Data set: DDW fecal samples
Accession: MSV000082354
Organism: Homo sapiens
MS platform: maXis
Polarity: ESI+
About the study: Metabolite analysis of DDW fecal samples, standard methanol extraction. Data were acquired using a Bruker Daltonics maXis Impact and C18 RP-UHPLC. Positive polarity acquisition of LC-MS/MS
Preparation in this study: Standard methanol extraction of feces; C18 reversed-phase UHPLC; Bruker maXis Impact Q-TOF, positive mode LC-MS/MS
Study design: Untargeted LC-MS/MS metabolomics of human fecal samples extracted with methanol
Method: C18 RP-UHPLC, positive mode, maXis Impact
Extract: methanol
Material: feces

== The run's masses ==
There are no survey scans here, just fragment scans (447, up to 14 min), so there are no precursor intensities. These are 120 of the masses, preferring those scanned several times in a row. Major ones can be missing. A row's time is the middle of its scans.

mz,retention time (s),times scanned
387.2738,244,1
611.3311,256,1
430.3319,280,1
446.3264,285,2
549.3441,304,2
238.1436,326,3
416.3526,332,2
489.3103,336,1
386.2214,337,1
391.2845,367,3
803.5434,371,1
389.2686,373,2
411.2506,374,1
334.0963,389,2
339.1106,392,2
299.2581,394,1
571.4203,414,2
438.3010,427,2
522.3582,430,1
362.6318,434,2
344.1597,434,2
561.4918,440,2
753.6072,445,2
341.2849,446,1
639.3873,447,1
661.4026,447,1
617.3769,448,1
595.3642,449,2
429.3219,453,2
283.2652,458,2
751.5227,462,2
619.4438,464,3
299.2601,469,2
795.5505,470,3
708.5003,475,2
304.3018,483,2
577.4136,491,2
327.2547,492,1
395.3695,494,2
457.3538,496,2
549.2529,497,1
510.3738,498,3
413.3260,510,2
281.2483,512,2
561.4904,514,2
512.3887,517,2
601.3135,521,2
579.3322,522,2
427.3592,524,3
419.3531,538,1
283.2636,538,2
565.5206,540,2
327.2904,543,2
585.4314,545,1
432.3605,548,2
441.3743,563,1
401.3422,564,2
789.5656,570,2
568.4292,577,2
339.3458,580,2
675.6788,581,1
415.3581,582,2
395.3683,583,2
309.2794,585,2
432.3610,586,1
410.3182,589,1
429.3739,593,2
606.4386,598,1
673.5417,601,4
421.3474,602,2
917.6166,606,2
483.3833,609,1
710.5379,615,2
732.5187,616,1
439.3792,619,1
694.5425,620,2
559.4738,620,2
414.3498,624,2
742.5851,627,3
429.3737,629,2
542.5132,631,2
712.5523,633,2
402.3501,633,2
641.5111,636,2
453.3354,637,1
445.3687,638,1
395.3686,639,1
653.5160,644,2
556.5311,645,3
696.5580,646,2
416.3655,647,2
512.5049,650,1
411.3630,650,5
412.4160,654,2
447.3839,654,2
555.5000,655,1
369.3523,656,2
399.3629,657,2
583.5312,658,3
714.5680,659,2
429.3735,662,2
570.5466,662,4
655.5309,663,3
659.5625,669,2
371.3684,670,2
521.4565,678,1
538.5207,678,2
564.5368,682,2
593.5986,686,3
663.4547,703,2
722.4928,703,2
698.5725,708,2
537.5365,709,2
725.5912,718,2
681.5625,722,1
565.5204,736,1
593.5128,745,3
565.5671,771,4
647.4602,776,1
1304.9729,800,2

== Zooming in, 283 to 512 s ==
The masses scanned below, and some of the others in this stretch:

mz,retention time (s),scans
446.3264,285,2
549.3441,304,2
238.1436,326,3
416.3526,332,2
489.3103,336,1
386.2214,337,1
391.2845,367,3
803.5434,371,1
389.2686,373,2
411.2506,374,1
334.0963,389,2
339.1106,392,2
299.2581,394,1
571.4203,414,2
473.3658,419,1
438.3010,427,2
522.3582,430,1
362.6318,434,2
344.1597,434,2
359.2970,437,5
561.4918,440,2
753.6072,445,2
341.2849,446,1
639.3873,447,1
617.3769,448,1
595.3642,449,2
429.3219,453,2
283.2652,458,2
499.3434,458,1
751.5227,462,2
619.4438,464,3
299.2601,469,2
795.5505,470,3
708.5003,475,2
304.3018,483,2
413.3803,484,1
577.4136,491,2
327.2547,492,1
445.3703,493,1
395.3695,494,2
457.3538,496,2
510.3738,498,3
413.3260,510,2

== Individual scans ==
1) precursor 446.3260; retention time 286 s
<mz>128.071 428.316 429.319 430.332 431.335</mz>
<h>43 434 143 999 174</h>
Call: Composition C27H44NO4+; not identified further.

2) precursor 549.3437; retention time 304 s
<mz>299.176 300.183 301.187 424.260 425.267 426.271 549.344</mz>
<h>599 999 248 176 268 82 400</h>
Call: Likely formula C32H44N4O4 ([M+H]+, ion C32H45N4O4+). (p = 0.88). Likely class: Tetrapyrroles and derivatives. A better scan would help confirm this.
Assigned peaks:
- 549.344 C32H45N4O4+ (precursor)
- 425.267 C27H37O4+
- 424.260 C25H34N3O3+
- 299.176 C18H23N2O2+

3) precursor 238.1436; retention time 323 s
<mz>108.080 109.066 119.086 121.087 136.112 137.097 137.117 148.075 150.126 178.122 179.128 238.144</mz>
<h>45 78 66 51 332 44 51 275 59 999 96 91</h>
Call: Likely formula C13H19NO3 ([M+H]+, ion C13H20NO3+). (p = 0.85).
Assigned peaks:
- 238.144 C13H20NO3+ (precursor)
- 178.122 C11H16NO+ (loss of C2H4O2)
- 150.126 C10H16N+ (loss of C3H4O3)
- 148.075 C9H10NO+ (loss of C4H10O2)
- 137.097 C9H13O+
- 136.112 C9H14N+
- 121.087 C5H13O3+
- 119.086 C9H11+
- 109.066 C7H9O+
- 108.080 C7H10N+

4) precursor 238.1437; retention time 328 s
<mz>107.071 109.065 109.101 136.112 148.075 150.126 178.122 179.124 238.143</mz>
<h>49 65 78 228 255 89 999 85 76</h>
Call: Likely formula C13H19NO3 ([M+H]+, ion C13H20NO3+). (p = 0.85).
Assigned peaks:
- 238.143 C13H20NO3+ (precursor)
- 178.122 C11H16NO+ (loss of C2H4O2)
- 148.075 C9H10NO+ (loss of C4H10O2)
- 136.112 C9H14N+
- 109.101 C8H13+
- 109.065 C7H9O+
- 107.071 C4H11O3+

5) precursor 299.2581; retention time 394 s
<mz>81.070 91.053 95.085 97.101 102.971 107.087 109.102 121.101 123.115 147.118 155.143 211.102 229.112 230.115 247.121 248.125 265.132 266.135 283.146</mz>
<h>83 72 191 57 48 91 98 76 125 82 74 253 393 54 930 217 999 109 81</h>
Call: Tentative composition C18H35O3+. This spectrum alone may not be enough to confirm it. Much of the strong signal is not assigned to this ion.

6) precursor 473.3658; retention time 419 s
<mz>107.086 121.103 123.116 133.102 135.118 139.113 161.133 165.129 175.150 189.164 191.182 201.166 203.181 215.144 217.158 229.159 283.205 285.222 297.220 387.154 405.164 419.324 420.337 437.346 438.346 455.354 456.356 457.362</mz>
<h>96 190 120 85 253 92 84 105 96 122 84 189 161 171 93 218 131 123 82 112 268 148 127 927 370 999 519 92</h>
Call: Likely formula C30H48O4 ([M+H]+, ion C30H49O4+). (p = 0.82).
Assigned peaks:
- 455.354 C30H47O3+ (loss of H2O)
- 297.220 C21H29O+
- 285.222 C20H29O+
- 283.205 C20H27O+
- 229.159 C16H21O+
- 217.158 C15H21O+
- 215.144 C15H19O+
- 203.181 C15H23+
- 201.166 C15H21+
- 189.164 C14H21+
- 165.129 C11H17O+
- 161.133 C12H17+
- 139.113 C9H15O+
- 135.118 C10H15+
- 133.102 C10H13+
- 123.116 C9H15+
- 107.086 C8H11+

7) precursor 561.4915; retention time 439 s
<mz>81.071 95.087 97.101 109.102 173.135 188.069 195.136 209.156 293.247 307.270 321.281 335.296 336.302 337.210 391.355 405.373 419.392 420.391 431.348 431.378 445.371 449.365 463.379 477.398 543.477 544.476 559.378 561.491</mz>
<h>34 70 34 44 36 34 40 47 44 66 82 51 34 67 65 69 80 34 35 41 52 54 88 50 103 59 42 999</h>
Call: Tentative composition C36H65O4+. A better scan would help confirm this. (p = 0.78).
Assigned peaks:
- 561.491 C36H65O4+ (precursor)
- 543.477 C36H63O3+ (loss of H2O)
- 463.379 C29H51O4+ (loss of C7H14)
- 449.365 C28H49O4+
- 445.371 C29H49O3+
- 419.392 C28H51O2+
- 405.373 C27H49O2+
- 391.355 C26H47O2+
- 335.296 C22H39O2+
- 321.281 C21H37O2+
- 293.247 C19H33O2+
- 109.102 C8H13+
- 97.101 C7H13+
- 81.071 C6H9+

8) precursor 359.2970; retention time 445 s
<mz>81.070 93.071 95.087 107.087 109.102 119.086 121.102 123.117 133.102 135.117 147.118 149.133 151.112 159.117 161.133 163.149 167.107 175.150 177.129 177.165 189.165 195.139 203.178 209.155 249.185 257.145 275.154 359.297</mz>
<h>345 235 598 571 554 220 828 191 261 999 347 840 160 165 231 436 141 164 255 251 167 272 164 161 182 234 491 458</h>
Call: Composition C24H39O2+; not identified further. (p = 1.00). Likely class: Steroids and steroid derivatives.
Assigned peaks:
- 359.297 C24H39O2+ (precursor)
- 249.185 C16H25O2+
- 209.155 C13H21O2+
- 203.178 C15H23+
- 195.139 C12H19O2+
- 189.165 C14H21+
- 177.165 C13H21+
- 177.129 C12H17O+
- 167.107 C10H15O2+
- 163.149 C12H19+
- 161.133 C12H17+
- 159.117 C12H15+
- 151.112 C10H15O+
- 149.133 C11H17+
- 147.118 C11H15+
- 135.117 C10H15+
- 133.102 C10H13+
- 123.117 C9H15+
- 121.102 C9H13+
- 119.086 C9H11+
- 109.102 C8H13+
- 107.087 C8H11+
- 95.087 C7H11+
- 93.071 C7H9+
- 81.070 C6H9+

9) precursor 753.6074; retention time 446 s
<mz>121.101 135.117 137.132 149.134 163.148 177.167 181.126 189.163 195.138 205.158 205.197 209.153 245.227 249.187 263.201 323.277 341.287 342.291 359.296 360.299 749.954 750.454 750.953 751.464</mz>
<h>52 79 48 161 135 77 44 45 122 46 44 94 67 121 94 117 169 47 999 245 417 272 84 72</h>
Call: Composition C48H81O6+; not identified further. (p = 1.00). Likely class: Steroids and steroid derivatives.
Assigned peaks:
- 359.296 C24H39O2+
- 263.201 C17H27O2+
- 249.187 C16H25O2+
- 245.227 C18H29+
- 209.153 C13H21O2+
- 205.158 C14H21O+
- 195.138 C12H19O2+
- 189.163 C14H21+
- 163.148 C12H19+
- 149.134 C11H17+
- 137.132 C10H17+
- 135.117 C10H15+
- 121.101 C9H13+

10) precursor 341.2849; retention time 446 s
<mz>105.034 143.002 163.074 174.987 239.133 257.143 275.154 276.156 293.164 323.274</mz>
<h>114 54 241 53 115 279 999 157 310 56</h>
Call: Composition C24H37O+; not identified further. This ion alone may not settle the call. Much of the strong signal is not assigned to this ion.

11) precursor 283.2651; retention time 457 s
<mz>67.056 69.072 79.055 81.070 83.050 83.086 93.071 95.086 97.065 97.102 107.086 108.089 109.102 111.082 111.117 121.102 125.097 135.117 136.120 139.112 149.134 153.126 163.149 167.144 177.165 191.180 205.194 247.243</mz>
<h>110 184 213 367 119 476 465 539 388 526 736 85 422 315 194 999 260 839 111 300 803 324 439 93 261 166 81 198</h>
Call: Tentative composition C18H35O2+. A better scan would help confirm this. (p = 0.83).
Assigned peaks:
- 247.243 C18H31+ (loss of 2 H2O)
- 205.194 C15H25+
- 167.144 C11H19O+
- 149.134 C11H17+
- 139.112 C9H15O+
- 135.117 C10H15+
- 125.097 C8H13O+
- 121.102 C9H13+
- 111.117 C8H15+
- 111.082 C7H11O+
- 109.102 C8H13+
- 107.086 C8H11+
- 97.102 C7H13+
- 97.065 C6H9O+
- 95.086 C7H11+
- 93.071 C7H9+
- 83.086 C6H11+
- 83.050 C5H7O+
- 81.070 C6H9+
- 79.055 C6H7+

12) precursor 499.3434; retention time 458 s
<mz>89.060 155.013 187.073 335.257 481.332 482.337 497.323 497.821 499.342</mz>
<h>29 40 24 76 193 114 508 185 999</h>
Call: Precursor loses H2O to 481.332. Low-mass fragments fit 89.060 C4H9O2+.

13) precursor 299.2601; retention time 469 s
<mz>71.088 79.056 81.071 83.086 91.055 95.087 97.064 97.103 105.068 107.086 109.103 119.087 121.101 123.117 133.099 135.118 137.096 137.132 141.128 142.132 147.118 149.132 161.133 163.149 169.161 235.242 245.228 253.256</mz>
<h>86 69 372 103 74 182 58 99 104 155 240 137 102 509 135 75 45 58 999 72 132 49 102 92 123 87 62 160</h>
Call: Tentatively 10-Oxooctadecanoic acid, CCCCCCCCC(=O)CCCCCCCCC(=O)O (C18H34O3, [M+H]+). (p = 0.64). Likely class: Fatty Acyls.
Assigned peaks:
- 245.228 C18H29+ (loss of 3 H2O)
- 235.242 C17H31+ (loss of CH2O2 + H2O)
- 163.149 C12H19+
- 161.133 C12H17+
- 149.132 C11H17+
- 147.118 C11H15+
- 141.128 C9H17O+
- 137.132 C10H17+
- 137.096 C9H13O+
- 135.118 C10H15+
- 123.117 C9H15+
- 121.101 C9H13+
- 119.087 C9H11+
- 107.086 C8H11+
- 97.064 C6H9O+
- 91.055 C7H7+
- 83.086 C6H11+
- 81.071 C6H9+
Chance of each structure for C18H34O3 [M+H]+:
- 10-Oxooctadecanoic acid, CCCCCCCCC(=O)CCCCCCCCC(=O)O (64%)
- not listed (36%)

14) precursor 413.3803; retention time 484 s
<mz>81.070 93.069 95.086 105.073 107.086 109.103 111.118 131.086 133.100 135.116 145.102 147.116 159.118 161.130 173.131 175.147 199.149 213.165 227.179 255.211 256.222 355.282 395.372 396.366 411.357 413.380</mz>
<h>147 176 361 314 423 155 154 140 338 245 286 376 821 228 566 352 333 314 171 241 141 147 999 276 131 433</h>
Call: Tentative composition C29H49O+. (p = 0.84). Likely class: Steroids and steroid derivatives.
Assigned peaks:
- 413.380 C29H49O+ (precursor)
- 255.211 C19H27+
- 227.179 C17H23+
- 213.165 C16H21+
- 199.149 C15H19+
- 175.147 C13H19+
- 173.131 C13H17+
- 159.118 C12H15+
- 147.116 C11H15+
- 145.102 C11H13+
- 135.116 C10H15+
- 131.086 C10H11+
- 111.118 C8H15+
- 107.086 C8H11+
- 95.086 C7H11+
- 93.069 C7H9+
- 81.070 C6H9+
Chance of each structure for C29H48O [M+H]+:
- CC(C=CC(C)(C)C(C)C)C1CCC2C3CC=C4CC(O)CCC4(C)C3CCC12C (6%)
- CCC(CC)CC=CC(C)C1CCC2C3CC=C4CC(O)CCC4(C)C3CCC12C (5%)
- not listed (89%)

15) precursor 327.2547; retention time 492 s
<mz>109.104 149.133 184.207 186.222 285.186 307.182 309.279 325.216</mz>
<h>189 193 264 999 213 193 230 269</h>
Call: Low-mass fragments fit 149.133 C11H17+. Tentative formulas, best first: C20H31N4+, score 0.17.

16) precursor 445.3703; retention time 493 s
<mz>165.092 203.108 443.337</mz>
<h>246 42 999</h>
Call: Likely formula C29H48O3 ([M+H]+, ion C29H49O3+). Much of the strong signal is not assigned to this ion.

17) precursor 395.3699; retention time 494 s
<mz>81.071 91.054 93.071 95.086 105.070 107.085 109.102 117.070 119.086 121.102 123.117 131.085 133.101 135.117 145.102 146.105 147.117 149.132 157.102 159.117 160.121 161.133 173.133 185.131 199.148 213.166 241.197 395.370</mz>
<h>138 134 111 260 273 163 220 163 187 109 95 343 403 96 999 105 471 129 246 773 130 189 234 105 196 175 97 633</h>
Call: Tentative composition C29H47+. (p = 0.88). Likely class: Steroids and steroid derivatives.
Assigned peaks:
- 395.370 C29H47+ (precursor)
- 199.148 C15H19+
- 185.131 C14H17+
- 173.133 C13H17+
- 161.133 C12H17+
- 159.117 C12H15+
- 157.102 C12H13+
- 149.132 C11H17+
- 147.117 C11H15+
- 145.102 C11H13+
- 135.117 C10H15+
- 133.101 C10H13+
- 131.085 C10H11+
- 123.117 C9H15+
- 121.102 C9H13+
- 119.086 C9H11+
- 117.070 C9H9+
- 109.102 C8H13+
- 107.085 C8H11+
- 105.070 C8H9+
- 95.086 C7H11+
- 93.071 C7H9+
- 91.054 C7H7+
Chance of each structure:
- Ikshusterol, CCC(CCC(C)C1CCC2C3C(O)C=C4CC(O)CCC4(C)C3CCC12C)C(C)C as [M+H-2H2O]+ (19%)
- Stigmast-4-ene-3,6-diol, CCC(CCC(C)C1CCC2C3CC(O)C4=CC(O)CCC4(C)C3CCC12C)C(C)C as [M+H-2H2O]+ (4%)
- CCC(CCC(C)C1CCC2C3C=CC4=CC=CCC4(C)C3CCC12C)C(C)C as [M+H]+ (4%)
- not listed (73%)

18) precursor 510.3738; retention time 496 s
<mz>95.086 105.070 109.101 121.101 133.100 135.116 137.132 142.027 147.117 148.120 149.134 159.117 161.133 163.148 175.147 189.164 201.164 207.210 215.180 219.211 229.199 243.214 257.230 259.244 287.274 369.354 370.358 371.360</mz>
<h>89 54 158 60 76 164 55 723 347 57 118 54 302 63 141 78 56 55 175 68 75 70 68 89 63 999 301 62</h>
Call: C29H52NO4P, [M+H]+, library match (level 2). SMILES CC(C)CCCC(C)C1CCC2C3CC=C4CC(OP(=O)(O)OCCN)CCC4(C)C3CCC12C.
Assigned peaks:
- 369.354 C27H45+
- 287.274 C21H35+
- 259.244 C19H31+
- 219.211 C16H27+
- 215.180 C16H23+
- 201.164 C15H21+
- 189.164 C14H21+
- 163.148 C12H19+
- 161.133 C12H17+
- 159.117 C12H15+
- 149.134 C11H17+
- 147.117 C11H15+
- 142.027 C2H9NO4P+
- 137.132 C10H17+
- 135.116 C10H15+
- 133.100 C10H13+
- 121.101 C9H13+
- 109.101 C8H13+
- 105.070 C8H9+
- 95.086 C7H11+

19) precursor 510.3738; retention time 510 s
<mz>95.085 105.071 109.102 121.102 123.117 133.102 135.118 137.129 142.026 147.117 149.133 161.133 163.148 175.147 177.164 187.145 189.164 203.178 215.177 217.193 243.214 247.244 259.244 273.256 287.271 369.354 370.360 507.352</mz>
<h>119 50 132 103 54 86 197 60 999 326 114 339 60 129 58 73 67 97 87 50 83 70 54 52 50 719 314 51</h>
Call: [M+H]+ of C29H52NO4P; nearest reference CC(C)CCCC(C)C1CCC2C3CC=C4CC(OP(=O)(O)OCCN)CCC4(C)C3CCC12C, or a close isomer.
Assigned peaks:
- 369.354 C27H45+
- 273.256 C20H33+
- 247.244 C18H31+
- 189.164 C14H21+
- 175.147 C13H19+
- 163.148 C12H19+
- 161.133 C12H17+
- 149.133 C11H17+
- 147.117 C11H15+
- 142.026 C2H9NO4P+
- 135.118 C10H15+
- 133.102 C10H13+
- 123.117 C9H15+
- 121.102 C9H13+
- 109.102 C8H13+
- 105.071 C8H9+
- 95.085 C7H11+

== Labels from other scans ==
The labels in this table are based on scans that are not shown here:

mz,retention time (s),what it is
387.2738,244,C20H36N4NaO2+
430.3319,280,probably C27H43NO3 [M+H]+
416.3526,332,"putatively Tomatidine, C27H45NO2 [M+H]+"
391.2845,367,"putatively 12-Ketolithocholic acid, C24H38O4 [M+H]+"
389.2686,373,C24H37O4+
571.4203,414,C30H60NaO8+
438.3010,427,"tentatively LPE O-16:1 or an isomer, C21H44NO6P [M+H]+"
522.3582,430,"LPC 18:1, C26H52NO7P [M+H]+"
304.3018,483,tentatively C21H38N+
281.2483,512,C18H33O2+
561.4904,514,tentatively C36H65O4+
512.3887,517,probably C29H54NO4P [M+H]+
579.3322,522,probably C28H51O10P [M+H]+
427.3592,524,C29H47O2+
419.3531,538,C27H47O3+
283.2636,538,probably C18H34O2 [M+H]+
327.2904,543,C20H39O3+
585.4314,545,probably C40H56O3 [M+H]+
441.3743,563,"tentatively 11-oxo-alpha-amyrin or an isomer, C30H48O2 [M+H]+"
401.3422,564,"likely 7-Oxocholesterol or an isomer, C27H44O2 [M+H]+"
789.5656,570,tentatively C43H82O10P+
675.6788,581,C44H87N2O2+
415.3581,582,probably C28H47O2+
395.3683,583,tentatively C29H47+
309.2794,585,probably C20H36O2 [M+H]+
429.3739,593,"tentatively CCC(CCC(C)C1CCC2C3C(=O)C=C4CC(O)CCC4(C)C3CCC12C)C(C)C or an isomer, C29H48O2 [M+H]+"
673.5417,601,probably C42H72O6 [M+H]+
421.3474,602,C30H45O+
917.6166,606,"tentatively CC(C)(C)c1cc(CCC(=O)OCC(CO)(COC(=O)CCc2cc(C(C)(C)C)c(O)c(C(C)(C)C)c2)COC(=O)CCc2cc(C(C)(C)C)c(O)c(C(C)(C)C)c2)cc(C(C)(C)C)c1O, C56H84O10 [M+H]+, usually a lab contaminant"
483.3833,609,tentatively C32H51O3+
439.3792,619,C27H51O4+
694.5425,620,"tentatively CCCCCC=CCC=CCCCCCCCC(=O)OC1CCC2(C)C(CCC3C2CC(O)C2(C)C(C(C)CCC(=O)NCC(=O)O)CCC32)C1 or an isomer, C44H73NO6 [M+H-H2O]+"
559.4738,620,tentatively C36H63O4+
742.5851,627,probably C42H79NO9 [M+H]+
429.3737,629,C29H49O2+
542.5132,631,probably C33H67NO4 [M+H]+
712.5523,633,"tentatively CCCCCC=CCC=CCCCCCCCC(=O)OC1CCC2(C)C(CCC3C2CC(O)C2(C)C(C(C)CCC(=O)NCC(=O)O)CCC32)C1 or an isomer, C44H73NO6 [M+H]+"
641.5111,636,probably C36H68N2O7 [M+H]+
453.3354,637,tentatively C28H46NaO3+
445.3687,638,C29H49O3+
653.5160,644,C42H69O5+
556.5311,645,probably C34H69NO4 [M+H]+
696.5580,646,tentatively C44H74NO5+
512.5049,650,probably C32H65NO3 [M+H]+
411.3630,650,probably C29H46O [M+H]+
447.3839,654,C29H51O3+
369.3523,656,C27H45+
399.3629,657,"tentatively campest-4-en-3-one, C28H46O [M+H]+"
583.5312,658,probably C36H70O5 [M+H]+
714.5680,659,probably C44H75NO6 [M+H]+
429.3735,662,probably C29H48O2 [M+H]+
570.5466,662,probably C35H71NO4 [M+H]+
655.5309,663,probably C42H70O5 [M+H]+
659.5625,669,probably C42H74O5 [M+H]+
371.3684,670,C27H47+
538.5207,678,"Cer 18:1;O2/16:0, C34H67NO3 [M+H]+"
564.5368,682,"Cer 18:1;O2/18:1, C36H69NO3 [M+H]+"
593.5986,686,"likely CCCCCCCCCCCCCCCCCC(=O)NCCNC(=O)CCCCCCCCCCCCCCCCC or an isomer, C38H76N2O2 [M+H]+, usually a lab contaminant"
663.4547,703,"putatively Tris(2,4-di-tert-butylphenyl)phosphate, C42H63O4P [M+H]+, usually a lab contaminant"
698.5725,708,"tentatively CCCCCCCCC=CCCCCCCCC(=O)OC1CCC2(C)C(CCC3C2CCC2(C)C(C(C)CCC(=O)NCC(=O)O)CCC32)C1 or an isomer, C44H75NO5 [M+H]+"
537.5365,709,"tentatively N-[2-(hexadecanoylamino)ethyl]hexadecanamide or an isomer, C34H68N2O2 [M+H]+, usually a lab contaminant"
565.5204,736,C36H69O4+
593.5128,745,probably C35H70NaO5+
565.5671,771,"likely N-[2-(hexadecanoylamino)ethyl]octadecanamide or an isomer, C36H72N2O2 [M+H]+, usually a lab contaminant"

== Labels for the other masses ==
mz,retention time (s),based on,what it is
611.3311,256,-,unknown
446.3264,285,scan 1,probably C27H44NO4+
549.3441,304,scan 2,probably C32H44N4O4 [M+H]+
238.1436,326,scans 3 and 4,probably C13H19NO3 [M+H]+
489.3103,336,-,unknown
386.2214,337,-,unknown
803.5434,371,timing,probably [2M+Na]+ of the molecule that gives 391.2845 (putatively 12-Ketolithocholic acid)
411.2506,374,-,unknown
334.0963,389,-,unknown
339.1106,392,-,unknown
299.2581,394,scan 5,tentatively C18H35O3+ (the spectrum may be mixed)
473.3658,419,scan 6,probably C30H48O4 [M+H]+
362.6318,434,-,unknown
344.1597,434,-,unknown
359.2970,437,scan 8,C24H39O2+
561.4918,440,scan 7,tentatively C36H65O4+
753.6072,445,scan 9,C48H81O6+
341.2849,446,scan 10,probably C24H37O+ (the spectrum may be mixed)
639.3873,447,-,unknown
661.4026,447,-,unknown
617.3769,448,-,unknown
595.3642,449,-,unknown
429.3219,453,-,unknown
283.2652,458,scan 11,tentatively C18H35O2+
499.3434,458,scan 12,unknown
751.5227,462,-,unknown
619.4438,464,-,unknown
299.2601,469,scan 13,"tentatively 10-Oxooctadecanoic acid, C18H34O3 [M+H]+"
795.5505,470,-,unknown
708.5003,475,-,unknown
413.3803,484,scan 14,tentatively C29H49O+
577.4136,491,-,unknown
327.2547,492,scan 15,unknown
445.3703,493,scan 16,probably C29H48O3 [M+H]+ (the spectrum may be mixed)
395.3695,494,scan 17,tentatively C29H47+
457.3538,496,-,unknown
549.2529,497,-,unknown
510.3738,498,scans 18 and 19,"putatively CC(C)CCCC(C)C1CCC2C3CC=C4CC(OP(=O)(O)OCCN)CCC4(C)C3CCC12C, C29H52NO4P [M+H]+"
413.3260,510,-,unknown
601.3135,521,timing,probably [M+Na]+ of the molecule that gives 579.3322 (C28H51O10P)
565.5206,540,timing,probably [2M+H]+ of the molecule that gives 283.2636 (C18H34O2)
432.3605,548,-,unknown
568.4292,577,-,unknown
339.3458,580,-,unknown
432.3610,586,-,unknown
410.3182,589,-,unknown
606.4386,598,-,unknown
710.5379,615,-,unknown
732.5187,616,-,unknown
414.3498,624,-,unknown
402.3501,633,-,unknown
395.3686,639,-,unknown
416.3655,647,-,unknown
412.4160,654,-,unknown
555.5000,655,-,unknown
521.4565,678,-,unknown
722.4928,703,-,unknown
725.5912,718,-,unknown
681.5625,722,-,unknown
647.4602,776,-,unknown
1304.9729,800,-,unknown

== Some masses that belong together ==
- At 367 s, 2 masses probably come from one molecule, putatively 12-Ketolithocholic acid (C24H38O4): 391.2845 [M+H]+ and 803.5434 [2M+Na]+.
- At 522 s, 2 masses probably come from one molecule, C28H51O10P: 579.3322 [M+H]+ and 601.3135 [M+Na]+.
- At 538 s, 2 masses probably come from one molecule, C18H34O2: 283.2636 [M+H]+ and 565.5206 [2M+H]+.